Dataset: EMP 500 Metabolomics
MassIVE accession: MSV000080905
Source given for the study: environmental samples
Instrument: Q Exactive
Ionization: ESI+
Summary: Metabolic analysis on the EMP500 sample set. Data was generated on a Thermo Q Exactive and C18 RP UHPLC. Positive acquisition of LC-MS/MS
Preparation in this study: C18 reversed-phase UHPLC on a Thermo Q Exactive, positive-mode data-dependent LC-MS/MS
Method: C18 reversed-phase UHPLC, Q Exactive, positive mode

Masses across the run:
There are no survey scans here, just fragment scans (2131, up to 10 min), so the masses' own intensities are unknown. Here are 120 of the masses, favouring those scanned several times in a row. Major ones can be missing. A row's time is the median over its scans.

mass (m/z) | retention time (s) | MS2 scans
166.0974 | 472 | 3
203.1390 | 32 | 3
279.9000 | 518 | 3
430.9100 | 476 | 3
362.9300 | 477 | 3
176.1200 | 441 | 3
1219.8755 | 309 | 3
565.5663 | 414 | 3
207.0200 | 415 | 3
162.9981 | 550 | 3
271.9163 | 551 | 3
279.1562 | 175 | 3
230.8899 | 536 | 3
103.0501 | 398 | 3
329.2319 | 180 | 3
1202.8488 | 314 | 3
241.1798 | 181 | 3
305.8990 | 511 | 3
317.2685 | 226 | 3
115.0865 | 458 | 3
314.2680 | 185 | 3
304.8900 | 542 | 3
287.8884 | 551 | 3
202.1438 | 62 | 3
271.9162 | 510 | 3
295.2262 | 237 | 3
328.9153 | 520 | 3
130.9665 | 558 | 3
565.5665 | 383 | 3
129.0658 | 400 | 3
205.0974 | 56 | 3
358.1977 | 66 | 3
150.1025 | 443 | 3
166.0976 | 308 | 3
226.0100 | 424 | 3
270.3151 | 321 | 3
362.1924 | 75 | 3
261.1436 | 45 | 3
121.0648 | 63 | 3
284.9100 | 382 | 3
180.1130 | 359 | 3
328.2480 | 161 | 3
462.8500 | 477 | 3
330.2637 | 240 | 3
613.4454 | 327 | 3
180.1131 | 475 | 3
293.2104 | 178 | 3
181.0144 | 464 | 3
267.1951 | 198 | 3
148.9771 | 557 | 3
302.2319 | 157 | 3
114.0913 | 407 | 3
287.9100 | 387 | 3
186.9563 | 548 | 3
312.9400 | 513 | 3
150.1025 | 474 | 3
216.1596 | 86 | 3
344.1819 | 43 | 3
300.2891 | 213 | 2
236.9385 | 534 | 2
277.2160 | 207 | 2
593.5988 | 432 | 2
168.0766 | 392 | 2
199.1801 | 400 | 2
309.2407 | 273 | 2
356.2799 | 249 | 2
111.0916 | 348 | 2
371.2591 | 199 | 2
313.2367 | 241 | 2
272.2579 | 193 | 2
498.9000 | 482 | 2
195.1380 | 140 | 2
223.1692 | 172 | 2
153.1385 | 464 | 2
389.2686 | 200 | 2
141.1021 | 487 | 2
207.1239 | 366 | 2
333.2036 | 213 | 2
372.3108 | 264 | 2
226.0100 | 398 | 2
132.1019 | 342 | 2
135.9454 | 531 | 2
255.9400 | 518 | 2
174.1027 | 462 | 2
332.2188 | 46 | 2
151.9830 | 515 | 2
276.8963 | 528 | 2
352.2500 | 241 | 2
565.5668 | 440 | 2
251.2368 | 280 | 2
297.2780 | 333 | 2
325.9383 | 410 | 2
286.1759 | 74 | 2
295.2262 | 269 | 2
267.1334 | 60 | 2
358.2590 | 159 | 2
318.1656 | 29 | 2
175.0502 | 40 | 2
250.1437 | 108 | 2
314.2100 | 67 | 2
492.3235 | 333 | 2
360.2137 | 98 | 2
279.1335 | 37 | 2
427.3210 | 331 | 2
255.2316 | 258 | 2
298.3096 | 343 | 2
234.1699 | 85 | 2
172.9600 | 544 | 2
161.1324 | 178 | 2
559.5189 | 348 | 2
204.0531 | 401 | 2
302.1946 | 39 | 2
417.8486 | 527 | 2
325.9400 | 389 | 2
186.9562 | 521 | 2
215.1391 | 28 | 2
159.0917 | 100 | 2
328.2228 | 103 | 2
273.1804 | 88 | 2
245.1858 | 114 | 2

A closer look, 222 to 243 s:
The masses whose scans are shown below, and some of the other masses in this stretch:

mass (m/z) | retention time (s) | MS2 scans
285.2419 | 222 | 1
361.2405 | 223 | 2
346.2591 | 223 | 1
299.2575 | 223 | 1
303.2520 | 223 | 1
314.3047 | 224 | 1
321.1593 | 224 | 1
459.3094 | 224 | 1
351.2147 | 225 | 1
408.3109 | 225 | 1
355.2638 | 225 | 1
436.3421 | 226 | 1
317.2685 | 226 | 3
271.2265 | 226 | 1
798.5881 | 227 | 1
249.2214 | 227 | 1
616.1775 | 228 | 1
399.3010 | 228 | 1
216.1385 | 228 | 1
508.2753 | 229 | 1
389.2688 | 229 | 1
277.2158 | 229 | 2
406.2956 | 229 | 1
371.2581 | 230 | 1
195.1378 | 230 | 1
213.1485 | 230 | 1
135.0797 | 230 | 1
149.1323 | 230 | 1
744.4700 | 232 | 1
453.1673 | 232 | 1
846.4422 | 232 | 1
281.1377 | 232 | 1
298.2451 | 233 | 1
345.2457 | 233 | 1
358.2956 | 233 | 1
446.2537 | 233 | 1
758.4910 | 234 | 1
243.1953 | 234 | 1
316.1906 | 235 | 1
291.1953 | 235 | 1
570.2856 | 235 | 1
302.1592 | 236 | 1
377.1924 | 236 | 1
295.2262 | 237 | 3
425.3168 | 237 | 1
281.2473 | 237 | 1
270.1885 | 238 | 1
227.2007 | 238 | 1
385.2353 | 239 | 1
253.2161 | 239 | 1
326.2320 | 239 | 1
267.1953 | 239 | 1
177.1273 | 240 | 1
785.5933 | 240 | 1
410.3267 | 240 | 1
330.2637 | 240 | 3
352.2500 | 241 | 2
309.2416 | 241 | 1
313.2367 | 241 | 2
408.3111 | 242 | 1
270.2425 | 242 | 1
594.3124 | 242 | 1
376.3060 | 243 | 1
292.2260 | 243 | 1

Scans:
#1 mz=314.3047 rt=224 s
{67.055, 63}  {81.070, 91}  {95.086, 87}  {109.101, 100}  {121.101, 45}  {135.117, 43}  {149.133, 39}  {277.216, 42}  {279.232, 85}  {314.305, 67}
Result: Tentative composition C19H40NO2+. A better scan would help confirm this.
Peaks: 67.055 = C5H7+ | 81.070 = C6H9+ | 95.086 = C7H11+ | 109.101 = C8H13+ | 121.101 = C9H13+ | 135.117 = C10H15+ | 149.133 = C11H17+ | 314.305 = precursor

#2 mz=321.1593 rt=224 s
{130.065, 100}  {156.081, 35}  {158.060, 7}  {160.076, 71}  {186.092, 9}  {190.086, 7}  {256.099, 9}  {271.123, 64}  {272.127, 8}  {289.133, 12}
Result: Likely formula C20H20N2O2 ([M+H]+, ion C20H21N2O2+).
Peaks: 130.065 = C9H8N+ | 156.081 = C11H10N+ | 158.060 = C10H8NO+ | 160.076 = C10H10NO+ | 186.092 = C12H12NO+ | 190.086 = C11H12NO2+ | 271.123 = C19H15N2+ | 289.133 = C19H17N2O+ (CH4O lost)

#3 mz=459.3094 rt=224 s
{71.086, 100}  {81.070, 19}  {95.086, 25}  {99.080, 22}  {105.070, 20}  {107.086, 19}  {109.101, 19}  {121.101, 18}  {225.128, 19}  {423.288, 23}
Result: Composition C28H43O5+; not identified further.
Peaks: 71.086 = C5H11+ | 81.070 = C6H9+ | 95.086 = C7H11+ | 99.080 = C6H11O+ | 105.070 = C8H9+ | 107.086 = C8H11+ | 109.101 = C8H13+ | 121.101 = C9H13+ | 225.128 = C16H17O+ | 423.288 = C28H39O3+ (2 H2O lost)

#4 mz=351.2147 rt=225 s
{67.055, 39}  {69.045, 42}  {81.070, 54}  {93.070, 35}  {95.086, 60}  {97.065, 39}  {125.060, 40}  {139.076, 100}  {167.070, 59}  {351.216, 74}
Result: Tentative composition C20H31O5+. A better scan would help confirm this.
Peaks: 67.055 = C5H7+ | 81.070 = C6H9+ | 93.070 = C7H9+ | 95.086 = C7H11+ | 97.065 = C6H9O+ | 125.060 = C7H9O2+ | 139.076 = C8H11O2+ | 167.070 = C9H11O3+ | 351.216 = precursor

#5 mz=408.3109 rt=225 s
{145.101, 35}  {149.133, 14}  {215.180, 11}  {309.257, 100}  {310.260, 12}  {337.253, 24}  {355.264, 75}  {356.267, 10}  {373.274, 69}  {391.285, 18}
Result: Tentative: 12-Ketolithocholic acid (C24H38O4, [M+NH4]+), CC(CCC(=O)O)C1CCC2C3CCC4CC(O)CCC4(C)C3CC(=O)C12C, or a close isomer.
Peaks: 145.101 = C11H13+ | 149.133 = C11H17+ | 215.180 = C16H23+ | 309.257 = C23H33+ | 337.253 = C24H33O+ | 355.264 = C24H35O2+ (2 H2O + NH3 lost) | 373.274 = C24H37O3+ (H2O + NH3 lost) | 391.285 = C24H39O4+ (NH3 lost)

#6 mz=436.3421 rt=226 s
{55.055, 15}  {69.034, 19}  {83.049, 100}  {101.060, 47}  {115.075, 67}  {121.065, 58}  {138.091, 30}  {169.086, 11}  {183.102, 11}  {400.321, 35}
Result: Tentative composition C26H46NO4+.
Peaks: 55.055 = C4H7+ | 69.034 = C4H5O+ | 83.049 = C5H7O+ | 101.060 = C5H9O2+ | 115.075 = C6H11O2+ | 121.065 = C8H9O+ | 138.091 = C8H12NO+ | 169.086 = C9H13O3+ | 183.102 = C10H15O3+ | 400.321 = C26H42NO2+ (2 H2O lost)

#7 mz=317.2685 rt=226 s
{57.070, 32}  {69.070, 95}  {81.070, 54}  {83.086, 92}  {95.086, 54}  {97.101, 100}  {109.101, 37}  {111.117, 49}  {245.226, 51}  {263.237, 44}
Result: Likely formula C18H36O4 ([M+H]+, ion C18H37O4+).
Peaks: 57.070 = C4H9+ | 69.070 = C5H9+ | 81.070 = C6H9+ | 83.086 = C6H11+ | 95.086 = C7H11+ | 97.101 = C7H13+ | 109.101 = C8H13+ | 111.117 = C8H15+ | 245.226 = C18H29+ | 263.237 = C18H31O+ (3 H2O lost)

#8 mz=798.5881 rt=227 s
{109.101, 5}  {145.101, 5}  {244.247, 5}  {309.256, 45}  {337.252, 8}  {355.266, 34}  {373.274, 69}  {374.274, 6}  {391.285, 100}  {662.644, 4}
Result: Appears at about the same time as scan 5, and together they fit one molecule, C24H38O4, as [M+NH4]+ there and [2M+NH4]+ here. [2M+NH4]+ of C24H38O4; probably 12-Ketolithocholic acid, CC(CCC(=O)O)C1CCC2C3CCC4CC(O)CCC4(C)C3CC(=O)C12C or a near isomer. This ion alone may not settle the call.
Peaks: 109.101 = C8H13+ | 145.101 = C11H13+ | 309.256 = C23H33+ | 337.252 = C24H33O+ | 373.274 = C24H37O3+ | 391.285 = C24H39O4+

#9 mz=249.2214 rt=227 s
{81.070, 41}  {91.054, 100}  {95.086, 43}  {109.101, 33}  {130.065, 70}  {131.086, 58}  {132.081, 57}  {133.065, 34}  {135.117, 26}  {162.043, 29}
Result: Composition C17H29O+; not identified further.
Peaks: 81.070 = C6H9+ | 91.054 = C7H7+ | 95.086 = C7H11+ | 109.101 = C8H13+ | 131.086 = C10H11+ | 135.117 = C10H15+
Candidates for C17H28O [M+H]+, with the chance of each: heptadec-14-en-12-yn-2-one, CCC=CC#CCCCCCCCCCC(C)=O: 0.14 | heptadeca-3,7,9,16-tetraen-6-ol, C=CCCCCCC=CC=CC(O)CC=CCC: 0.03 | other: 0.83

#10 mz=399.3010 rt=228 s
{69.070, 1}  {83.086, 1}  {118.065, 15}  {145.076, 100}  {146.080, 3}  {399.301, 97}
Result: Tentative composition C25H39N2O2+.
Peaks: 118.065 = C8H8N+ | 145.076 = C9H9N2+ | 399.301 = precursor

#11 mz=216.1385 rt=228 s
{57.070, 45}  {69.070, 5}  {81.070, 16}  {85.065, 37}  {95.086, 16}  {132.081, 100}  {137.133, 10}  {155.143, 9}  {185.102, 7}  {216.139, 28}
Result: Likely formula C14H17NO ([M+H]+, ion C14H18NO+).
Peaks: 57.070 = C4H9+ | 69.070 = C5H9+ | 81.070 = C6H9+ | 85.065 = C5H9O+ | 95.086 = C7H11+ | 132.081 = C9H10N+ (C5H8O lost) | 216.139 = precursor
Candidates for C14H17NO [M+H]+, with the chance of each: CC(C)CC(=O)Cc1c[nH]c2ccccc12 (in silico): 0.13 | other: 0.87

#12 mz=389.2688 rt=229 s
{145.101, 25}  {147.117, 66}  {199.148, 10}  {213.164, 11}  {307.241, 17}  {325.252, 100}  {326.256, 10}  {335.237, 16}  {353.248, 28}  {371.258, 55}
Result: Composition C24H37O4+; not identified further.
Peaks: 145.101 = C11H13+ | 147.117 = C11H15+ | 199.148 = C15H19+ | 213.164 = C16H21+ | 307.241 = C23H31+ | 325.252 = C23H33O+ (CH2O2 + H2O lost) | 335.237 = C24H31O+ (3 H2O lost) | 353.248 = C24H33O2+ (2 H2O lost) | 371.258 = C24H35O3+ (H2O lost)

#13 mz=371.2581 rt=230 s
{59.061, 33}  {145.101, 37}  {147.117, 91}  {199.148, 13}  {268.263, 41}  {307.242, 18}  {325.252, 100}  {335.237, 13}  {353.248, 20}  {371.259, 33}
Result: Composition C24H35O3+; not identified further.
Peaks: 145.101 = C11H13+ | 147.117 = C11H15+ | 199.148 = C15H19+ | 307.242 = C23H31+ (CH2O2 + H2O lost) | 325.252 = C23H33O+ (CH2O2 lost) | 335.237 = C24H31O+ (2 H2O lost) | 353.248 = C24H33O2+ (H2O lost) | 371.259 = precursor
Candidates for C24H36O4 [M+H-H2O]+, with the chance of each: 3,12-Diketocholanic acid, CC(CCC(=O)O)C1CCC2C3CCC4CC(=O)CCC4(C)C3CC(=O)C12C: 0.42 | other: 0.58

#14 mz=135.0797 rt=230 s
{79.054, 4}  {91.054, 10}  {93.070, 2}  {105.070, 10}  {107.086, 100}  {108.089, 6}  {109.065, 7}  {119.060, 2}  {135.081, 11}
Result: Likely formula C9H10O ([M+H]+, ion C9H11O+).
Peaks: 79.054 = C6H7+ (C3H4O lost) | 91.054 = C7H7+ (C2H4O lost) | 105.070 = C8H9+ (CH2O lost) | 107.086 = C8H11+ (CO lost) | 109.065 = C7H9O+ (C2H2 lost) | 135.081 = precursor
Candidates for C9H10O [M+H]+, with the chance of each: 3,4-Dimethylbenzaldehyde, Cc1ccc(C=O)cc1C: 0.15 | 2,4-Dimethylbenzaldehyde, Cc1ccc(C=O)c(C)c1: 0.07 | 3,5-Dimethylbenzaldehyde, Cc1cc(C)cc(C=O)c1: 0.04 | other: 0.74

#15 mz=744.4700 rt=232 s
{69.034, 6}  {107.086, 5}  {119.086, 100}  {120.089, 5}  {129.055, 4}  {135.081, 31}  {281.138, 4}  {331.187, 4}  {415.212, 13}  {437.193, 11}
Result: Small ions: 135.081 C9H11O+, 119.086 C9H11+, 69.034 C4H5O+.

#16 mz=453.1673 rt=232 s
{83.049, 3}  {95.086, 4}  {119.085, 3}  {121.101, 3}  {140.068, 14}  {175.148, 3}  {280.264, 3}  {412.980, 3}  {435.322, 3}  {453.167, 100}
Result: Small ions: 121.101 C9H13+, 119.085 C9H11+, 95.086 C7H11+, 83.049 C5H7O+.

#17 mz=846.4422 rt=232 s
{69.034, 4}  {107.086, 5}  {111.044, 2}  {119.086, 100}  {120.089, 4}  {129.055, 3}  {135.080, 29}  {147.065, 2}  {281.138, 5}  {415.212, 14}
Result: Tentative composition C48H64NO12+. This ion alone may not settle the call.
Peaks: 107.086 = C8H11+ | 119.086 = C9H11+ | 135.080 = C9H11O+ | 281.138 = C15H21O5+ | 415.212 = C24H31O6+

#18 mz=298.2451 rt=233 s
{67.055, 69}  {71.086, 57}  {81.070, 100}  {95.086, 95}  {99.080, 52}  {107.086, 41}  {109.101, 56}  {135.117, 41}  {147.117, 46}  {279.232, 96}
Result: Tentative composition C18H33O3+. The selected precursor is its M+1 isotope peak.

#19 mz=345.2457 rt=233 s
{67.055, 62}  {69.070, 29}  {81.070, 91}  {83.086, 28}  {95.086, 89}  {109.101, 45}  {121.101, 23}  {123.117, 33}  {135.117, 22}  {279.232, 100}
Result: Tentative formulas, best first: C19H37O3S+ 0.69. Assuming C19H37O3S+: fragments: 279.232 C18H31O2+, 135.117 C10H15+, 123.117 C9H15+, 121.101 C9H13+, 109.101 C8H13+, 95.086 C7H11+, 83.086 C6H11+, 81.070 C6H9+, 69.070 C5H9+, 67.055 C5H7+.

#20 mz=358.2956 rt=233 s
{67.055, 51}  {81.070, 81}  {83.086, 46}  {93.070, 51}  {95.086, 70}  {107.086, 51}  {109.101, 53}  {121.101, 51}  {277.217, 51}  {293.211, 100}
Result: Tentative composition C20H40NO4+.
Peaks: 67.055 = C5H7+ | 81.070 = C6H9+ | 83.086 = C6H11+ | 93.070 = C7H9+ | 95.086 = C7H11+ | 107.086 = C8H11+ | 109.101 = C8H13+ | 121.101 = C9H13+ | 277.217 = C18H29O2+

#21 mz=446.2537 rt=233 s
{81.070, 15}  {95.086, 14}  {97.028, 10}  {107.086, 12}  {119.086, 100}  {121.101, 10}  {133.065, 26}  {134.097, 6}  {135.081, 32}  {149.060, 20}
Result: Likely formula C25H32O6 ([M+NH4]+, ion C25H36NO6+). A better scan would help confirm this.
Peaks: 81.070 = C6H9+ | 95.086 = C7H11+ | 97.028 = C5H5O2+ | 107.086 = C8H11+ | 119.086 = C9H11+ | 121.101 = C9H13+ | 133.065 = C9H9O+ | 135.081 = C9H11O+ | 149.060 = C9H9O2+
Candidates for C25H32O6 [M+NH4]+, with the chance of each: Cc1ccc(C2OC(C(O)CO)C3OC(c4ccc(C)c(C)c4)OC(C)C3O2)cc1C: 0.12 | Cc1ccc(C2OC3COC(c4ccc(C(C)C)cc4)OC3C(C(O)CO)O2)cc1C: 0.08 | Cc1ccc(C2OCC3OC(c4ccc(C(C)C)cc4)OC(C(O)CO)C3O2)cc1C: 0.05 | other: 0.75

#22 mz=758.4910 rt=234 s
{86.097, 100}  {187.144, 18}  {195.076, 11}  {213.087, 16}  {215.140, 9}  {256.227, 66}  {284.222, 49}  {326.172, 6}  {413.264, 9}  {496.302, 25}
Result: Small ions: 86.097 C5H12N+.

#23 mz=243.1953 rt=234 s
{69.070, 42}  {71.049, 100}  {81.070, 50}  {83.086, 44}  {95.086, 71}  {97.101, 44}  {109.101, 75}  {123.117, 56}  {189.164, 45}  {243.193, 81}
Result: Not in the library, but it fragments like FA 18:2;O offset by -54.0470 = -C4H6. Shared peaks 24, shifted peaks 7. So [M+H]+ of C14H26O3. The formula is firmer than the structure.
Peaks: 69.070 = C5H9+ | 71.049 = C4H7O+ | 81.070 = C6H9+ | 83.086 = C6H11+ | 95.086 = C7H11+ | 97.101 = C7H13+ | 109.101 = C8H13+ | 123.117 = C9H15+ | 189.164 = C14H21+ (3 H2O lost) | 243.193 = precursor

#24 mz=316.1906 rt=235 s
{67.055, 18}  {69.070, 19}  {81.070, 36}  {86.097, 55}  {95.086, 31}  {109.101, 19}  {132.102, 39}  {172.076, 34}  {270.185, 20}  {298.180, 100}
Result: Likely formula C19H25NO3 ([M+H]+, ion C19H26NO3+).
Peaks: 67.055 = C5H7+ | 69.070 = C5H9+ | 81.070 = C6H9+ | 86.097 = C5H12N+ | 95.086 = C7H11+ | 109.101 = C8H13+ | 132.102 = C6H14NO2+ | 172.076 = C11H10NO+ | 270.185 = C18H24NO+ (CH2O2 lost) | 298.180 = C19H24NO2+ (H2O lost)
Candidates for C19H25NO3 [M+H]+, with the chance of each: CN1C(=O)C(O)(C2CC(C(C)(C)C)CCC2=O)c2ccccc21: 0.20 | O=C(O)CCCCCCCCCC1=Nc2ccccc2C(=O)C1 (in silico): 0.08 | CN1C(=O)C(O)(C2CCCCCCCCC2=O)c2ccccc21 (in silico): 0.03 | other: 0.69

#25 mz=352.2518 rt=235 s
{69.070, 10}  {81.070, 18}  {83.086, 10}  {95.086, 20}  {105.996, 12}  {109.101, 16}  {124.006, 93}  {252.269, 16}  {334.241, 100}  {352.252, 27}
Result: Likely formula C17H37NO4S ([M+H]+, ion C17H38NO4S+).
Peaks: 69.070 = C5H9+ | 81.070 = C6H9+ | 83.086 = C6H11+ | 95.086 = C7H11+ | 105.996 = C2H4NO2S+ | 109.101 = C8H13+ | 124.006 = C2H6NO3S+ | 252.269 = C17H34N+ | 334.241 = C17H36NO3S+ (H2O lost) | 352.252 = precursor

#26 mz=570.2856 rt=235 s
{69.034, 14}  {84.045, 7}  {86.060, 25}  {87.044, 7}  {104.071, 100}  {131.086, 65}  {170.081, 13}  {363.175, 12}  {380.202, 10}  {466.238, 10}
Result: A weak lead: LPS 22:6, C28H44NO9P, [M+H]+. A better scan would help confirm this.
Peaks: 69.034 = C4H5O+ | 84.045 = C4H6NO+ | 86.060 = C4H8NO+ | 87.044 = C4H7O2+ | 104.071 = C4H10NO2+ | 131.086 = C10H11+ | 170.081 = C8H12NO3+ | 466.238 = C24H37NO6P+

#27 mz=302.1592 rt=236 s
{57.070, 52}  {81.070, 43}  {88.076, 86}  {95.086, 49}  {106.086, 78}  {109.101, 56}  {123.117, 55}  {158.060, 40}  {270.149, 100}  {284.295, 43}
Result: Tentative composition C14H24NO6+. A better scan would help confirm this.
Peaks: 57.070 = C4H9+ | 81.070 = C6H9+ | 95.086 = C7H11+ | 109.101 = C8H13+ | 123.117 = C9H15+ | 158.060 = C10H8NO+

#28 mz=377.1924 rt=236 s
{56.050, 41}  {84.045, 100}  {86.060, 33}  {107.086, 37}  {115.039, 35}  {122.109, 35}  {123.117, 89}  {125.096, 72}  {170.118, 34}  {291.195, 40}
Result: Tentative composition C19H30NaO6+. A better scan would help confirm this.
Peaks: 107.086 = C8H11+ | 115.039 = C5H7O3+ | 123.117 = C9H15+ | 125.096 = C8H13O+ | 291.195 = C18H27O3+ (CH3NaO3 lost)

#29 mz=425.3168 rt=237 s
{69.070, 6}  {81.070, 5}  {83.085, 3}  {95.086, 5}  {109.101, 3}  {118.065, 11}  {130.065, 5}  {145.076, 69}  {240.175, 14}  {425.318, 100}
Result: Composition C27H41N2O2+; not identified further.
Peaks: 69.070 = C5H9+ | 81.070 = C6H9+ | 83.085 = C6H11+ | 95.086 = C7H11+ | 109.101 = C8H13+ | 118.065 = C8H8N+ | 130.065 = C9H8N+ | 145.076 = C9H9N2+ | 240.175 = C17H22N+ | 425.318 = precursor

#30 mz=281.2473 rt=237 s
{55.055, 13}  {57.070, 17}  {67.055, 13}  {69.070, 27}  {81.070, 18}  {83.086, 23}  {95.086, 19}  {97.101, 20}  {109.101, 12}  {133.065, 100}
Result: Composition C18H33O2+; not identified further.
Peaks: 55.055 = C4H7+ | 57.070 = C4H9+ | 67.055 = C5H7+ | 69.070 = C5H9+ | 81.070 = C6H9+ | 83.086 = C6H11+ | 95.086 = C7H11+ | 97.101 = C7H13+ | 109.101 = C8H13+

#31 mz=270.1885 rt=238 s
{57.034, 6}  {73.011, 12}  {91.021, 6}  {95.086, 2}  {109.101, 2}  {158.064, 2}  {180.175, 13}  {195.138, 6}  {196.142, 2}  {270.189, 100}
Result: Tentative composition C15H28NOS+.
Peaks: 57.034 = C3H5O+ | 73.011 = C3H5S+ | 91.021 = C3H7OS+ | 95.086 = C7H11+ | 109.101 = C8H13+ | 158.064 = C7H12NOS+ | 180.175 = C12H22N+ (C3H6OS lost) | 270.189 = precursor

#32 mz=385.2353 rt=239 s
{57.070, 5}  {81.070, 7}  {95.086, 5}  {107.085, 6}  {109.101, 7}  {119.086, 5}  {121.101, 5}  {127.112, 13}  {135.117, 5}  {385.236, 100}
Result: Likely formula C22H34O4 ([M+Na]+, ion C22H34NaO4+). A better scan would help confirm this.
Peaks: 57.070 = C4H9+ | 81.070 = C6H9+ | 95.086 = C7H11+ | 107.085 = C8H11+ | 109.101 = C8H13+ | 119.086 = C9H11+ | 121.101 = C9H13+ | 127.112 = C8H15O+ | 135.117 = C10H15+ | 385.236 = precursor

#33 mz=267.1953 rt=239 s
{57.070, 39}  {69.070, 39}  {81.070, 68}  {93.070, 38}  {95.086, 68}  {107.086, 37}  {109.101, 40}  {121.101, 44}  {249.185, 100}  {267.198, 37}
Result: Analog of FA 18:3;O; mass difference -28.0313, -C2H4. 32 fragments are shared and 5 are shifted. So [M+H]+ of C16H26O3. Likely change: C2H4 fewer (chain two carbons shorter). The scaffold is a hypothesis.
Peaks: 57.070 = C4H9+ | 69.070 = C5H9+ | 81.070 = C6H9+ | 93.070 = C7H9+ | 95.086 = C7H11+ | 107.086 = C8H11+ | 109.101 = C8H13+ | 121.101 = C9H13+ | 249.185 = C16H25O2+ (H2O lost) | 267.198 = precursor

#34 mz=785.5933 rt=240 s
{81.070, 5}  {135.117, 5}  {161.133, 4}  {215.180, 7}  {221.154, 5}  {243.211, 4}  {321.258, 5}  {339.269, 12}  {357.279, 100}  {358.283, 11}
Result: Composition C48H81O8+; not identified further.
Peaks: 81.070 = C6H9+ | 135.117 = C10H15+ | 161.133 = C12H17+ | 215.180 = C16H23+ | 221.154 = C14H21O2+ | 243.211 = C18H27+ | 321.258 = C24H33+ | 339.269 = C24H35O+ | 357.279 = C24H37O2+

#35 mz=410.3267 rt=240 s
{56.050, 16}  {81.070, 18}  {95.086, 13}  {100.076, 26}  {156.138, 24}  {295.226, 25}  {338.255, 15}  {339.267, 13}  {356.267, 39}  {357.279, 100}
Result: Composition C24H44NO4+; not identified further.
Peaks: 81.070 = C6H9+ | 95.086 = C7H11+ | 156.138 = C9H18NO+ | 295.226 = C18H31O3+ | 339.267 = C24H35O+ | 357.279 = C24H37O2+ (2 H2O + NH3 lost)

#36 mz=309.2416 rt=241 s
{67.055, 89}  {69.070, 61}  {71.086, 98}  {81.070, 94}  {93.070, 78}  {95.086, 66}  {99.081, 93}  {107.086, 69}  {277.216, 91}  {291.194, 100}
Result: Neutral losses: CH4O to 277.216. Small ions: 107.086 C8H11+, 99.081 C6H11O+, 95.086 C7H11+, 93.070 C7H9+, 81.070 C6H9+, 71.086 C5H11+, 69.070 C5H9+, 67.055 C5H7+.

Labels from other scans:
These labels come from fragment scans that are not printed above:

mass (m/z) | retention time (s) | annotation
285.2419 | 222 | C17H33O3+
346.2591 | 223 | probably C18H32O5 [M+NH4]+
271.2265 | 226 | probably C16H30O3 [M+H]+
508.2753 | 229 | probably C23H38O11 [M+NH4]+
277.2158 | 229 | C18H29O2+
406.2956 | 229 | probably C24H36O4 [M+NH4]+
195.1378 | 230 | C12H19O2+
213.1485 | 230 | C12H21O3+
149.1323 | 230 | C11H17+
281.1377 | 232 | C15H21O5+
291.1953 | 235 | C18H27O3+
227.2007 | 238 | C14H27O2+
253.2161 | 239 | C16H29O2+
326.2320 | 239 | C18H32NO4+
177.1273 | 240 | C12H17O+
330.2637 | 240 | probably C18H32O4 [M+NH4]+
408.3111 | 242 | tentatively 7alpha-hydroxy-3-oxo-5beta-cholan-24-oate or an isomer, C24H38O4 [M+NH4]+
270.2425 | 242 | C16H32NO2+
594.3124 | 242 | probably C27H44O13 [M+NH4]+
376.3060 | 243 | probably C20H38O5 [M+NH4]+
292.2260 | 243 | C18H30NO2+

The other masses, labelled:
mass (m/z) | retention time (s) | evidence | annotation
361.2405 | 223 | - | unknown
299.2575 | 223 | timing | probably [M+H-H2O]+ of the molecule that gives 317.2685 (C18H36O4)
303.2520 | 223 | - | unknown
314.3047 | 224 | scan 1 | tentatively C19H40NO2+
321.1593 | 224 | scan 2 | probably C20H20N2O2 [M+H]+
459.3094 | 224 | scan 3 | C28H43O5+
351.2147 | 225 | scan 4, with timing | tentatively C20H31O5+, though it may just be [M+Na]+ of the molecule that gives 346.2591 (C18H32O5)
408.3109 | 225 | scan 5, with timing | probably [M+NH4]+ of the molecule that gives 798.5881 (likely 12-Ketolithocholic acid or an isomer)
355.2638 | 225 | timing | probably [M+H-2H2O]+ of the molecule that gives 798.5881 (likely 12-Ketolithocholic acid or an isomer)
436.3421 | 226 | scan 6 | tentatively C26H46NO4+
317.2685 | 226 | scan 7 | probably C18H36O4 [M+H]+
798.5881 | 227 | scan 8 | likely 12-Ketolithocholic acid or an isomer, C24H38O4 [2M+NH4]+
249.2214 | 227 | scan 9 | C17H29O+
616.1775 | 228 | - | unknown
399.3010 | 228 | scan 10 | tentatively C25H39N2O2+
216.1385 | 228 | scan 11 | probably C14H17NO [M+H]+
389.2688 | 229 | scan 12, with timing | probably [M+H]+ of the molecule that gives 406.2956 (C24H36O4)
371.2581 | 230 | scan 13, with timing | probably [M+H-H2O]+ of the molecule that gives 406.2956 (C24H36O4)
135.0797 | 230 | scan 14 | probably C9H10O [M+H]+
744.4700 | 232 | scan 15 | unknown
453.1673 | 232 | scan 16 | unknown
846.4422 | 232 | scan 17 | tentatively C48H64NO12+
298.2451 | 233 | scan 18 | perhaps an isotope peak of C18H33O3+
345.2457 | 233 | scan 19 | unknown
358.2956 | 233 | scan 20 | tentatively C20H40NO4+
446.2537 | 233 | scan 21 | probably C25H32O6 [M+NH4]+
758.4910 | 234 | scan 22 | unknown
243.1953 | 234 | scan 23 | probably C14H26O3 [M+H]+
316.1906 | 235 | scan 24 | probably C19H25NO3 [M+H]+
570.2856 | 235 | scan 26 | tentatively LPS 22:6, C28H44NO9P [M+H]+
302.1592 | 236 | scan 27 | tentatively C14H24NO6+
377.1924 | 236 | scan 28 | tentatively C19H30NaO6+
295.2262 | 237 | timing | probably [M+H-H2O]+ of the molecule that gives 330.2637 (C18H32O4)
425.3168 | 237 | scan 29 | C27H41N2O2+
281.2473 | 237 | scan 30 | C18H33O2+
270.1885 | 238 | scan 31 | tentatively C15H28NOS+
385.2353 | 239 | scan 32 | probably C22H34O4 [M+Na]+
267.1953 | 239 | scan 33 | probably C16H26O3 [M+H]+
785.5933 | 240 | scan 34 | C48H81O8+
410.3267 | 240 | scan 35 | C24H44NO4+
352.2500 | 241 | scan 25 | probably C17H37NO4S [M+H]+
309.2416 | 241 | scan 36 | unknown
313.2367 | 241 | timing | probably [M+H]+ of the molecule that gives 330.2637 (C18H32O4)

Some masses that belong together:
- At 226 s, 2 masses probably come from one molecule, C18H36O4: 317.2685 [M+H]+ and 299.2575 [M+H-H2O]+.
- At 227 s, 3 masses probably come from one molecule, likely 12-Ketolithocholic acid or an isomer (C24H38O4): 798.5881 [2M+NH4]+, 408.3109 [M+NH4]+ and 355.2638 [M+H-2H2O]+.
- At 229 s, 3 masses probably come from one molecule, C24H36O4: 406.2956 [M+NH4]+, 389.2688 [M+H]+ and 371.2581 [M+H-H2O]+.
- At 240 s, 3 masses probably come from one molecule, C18H32O4: 330.2637 [M+NH4]+, 313.2367 [M+H]+ and 295.2262 [M+H-H2O]+.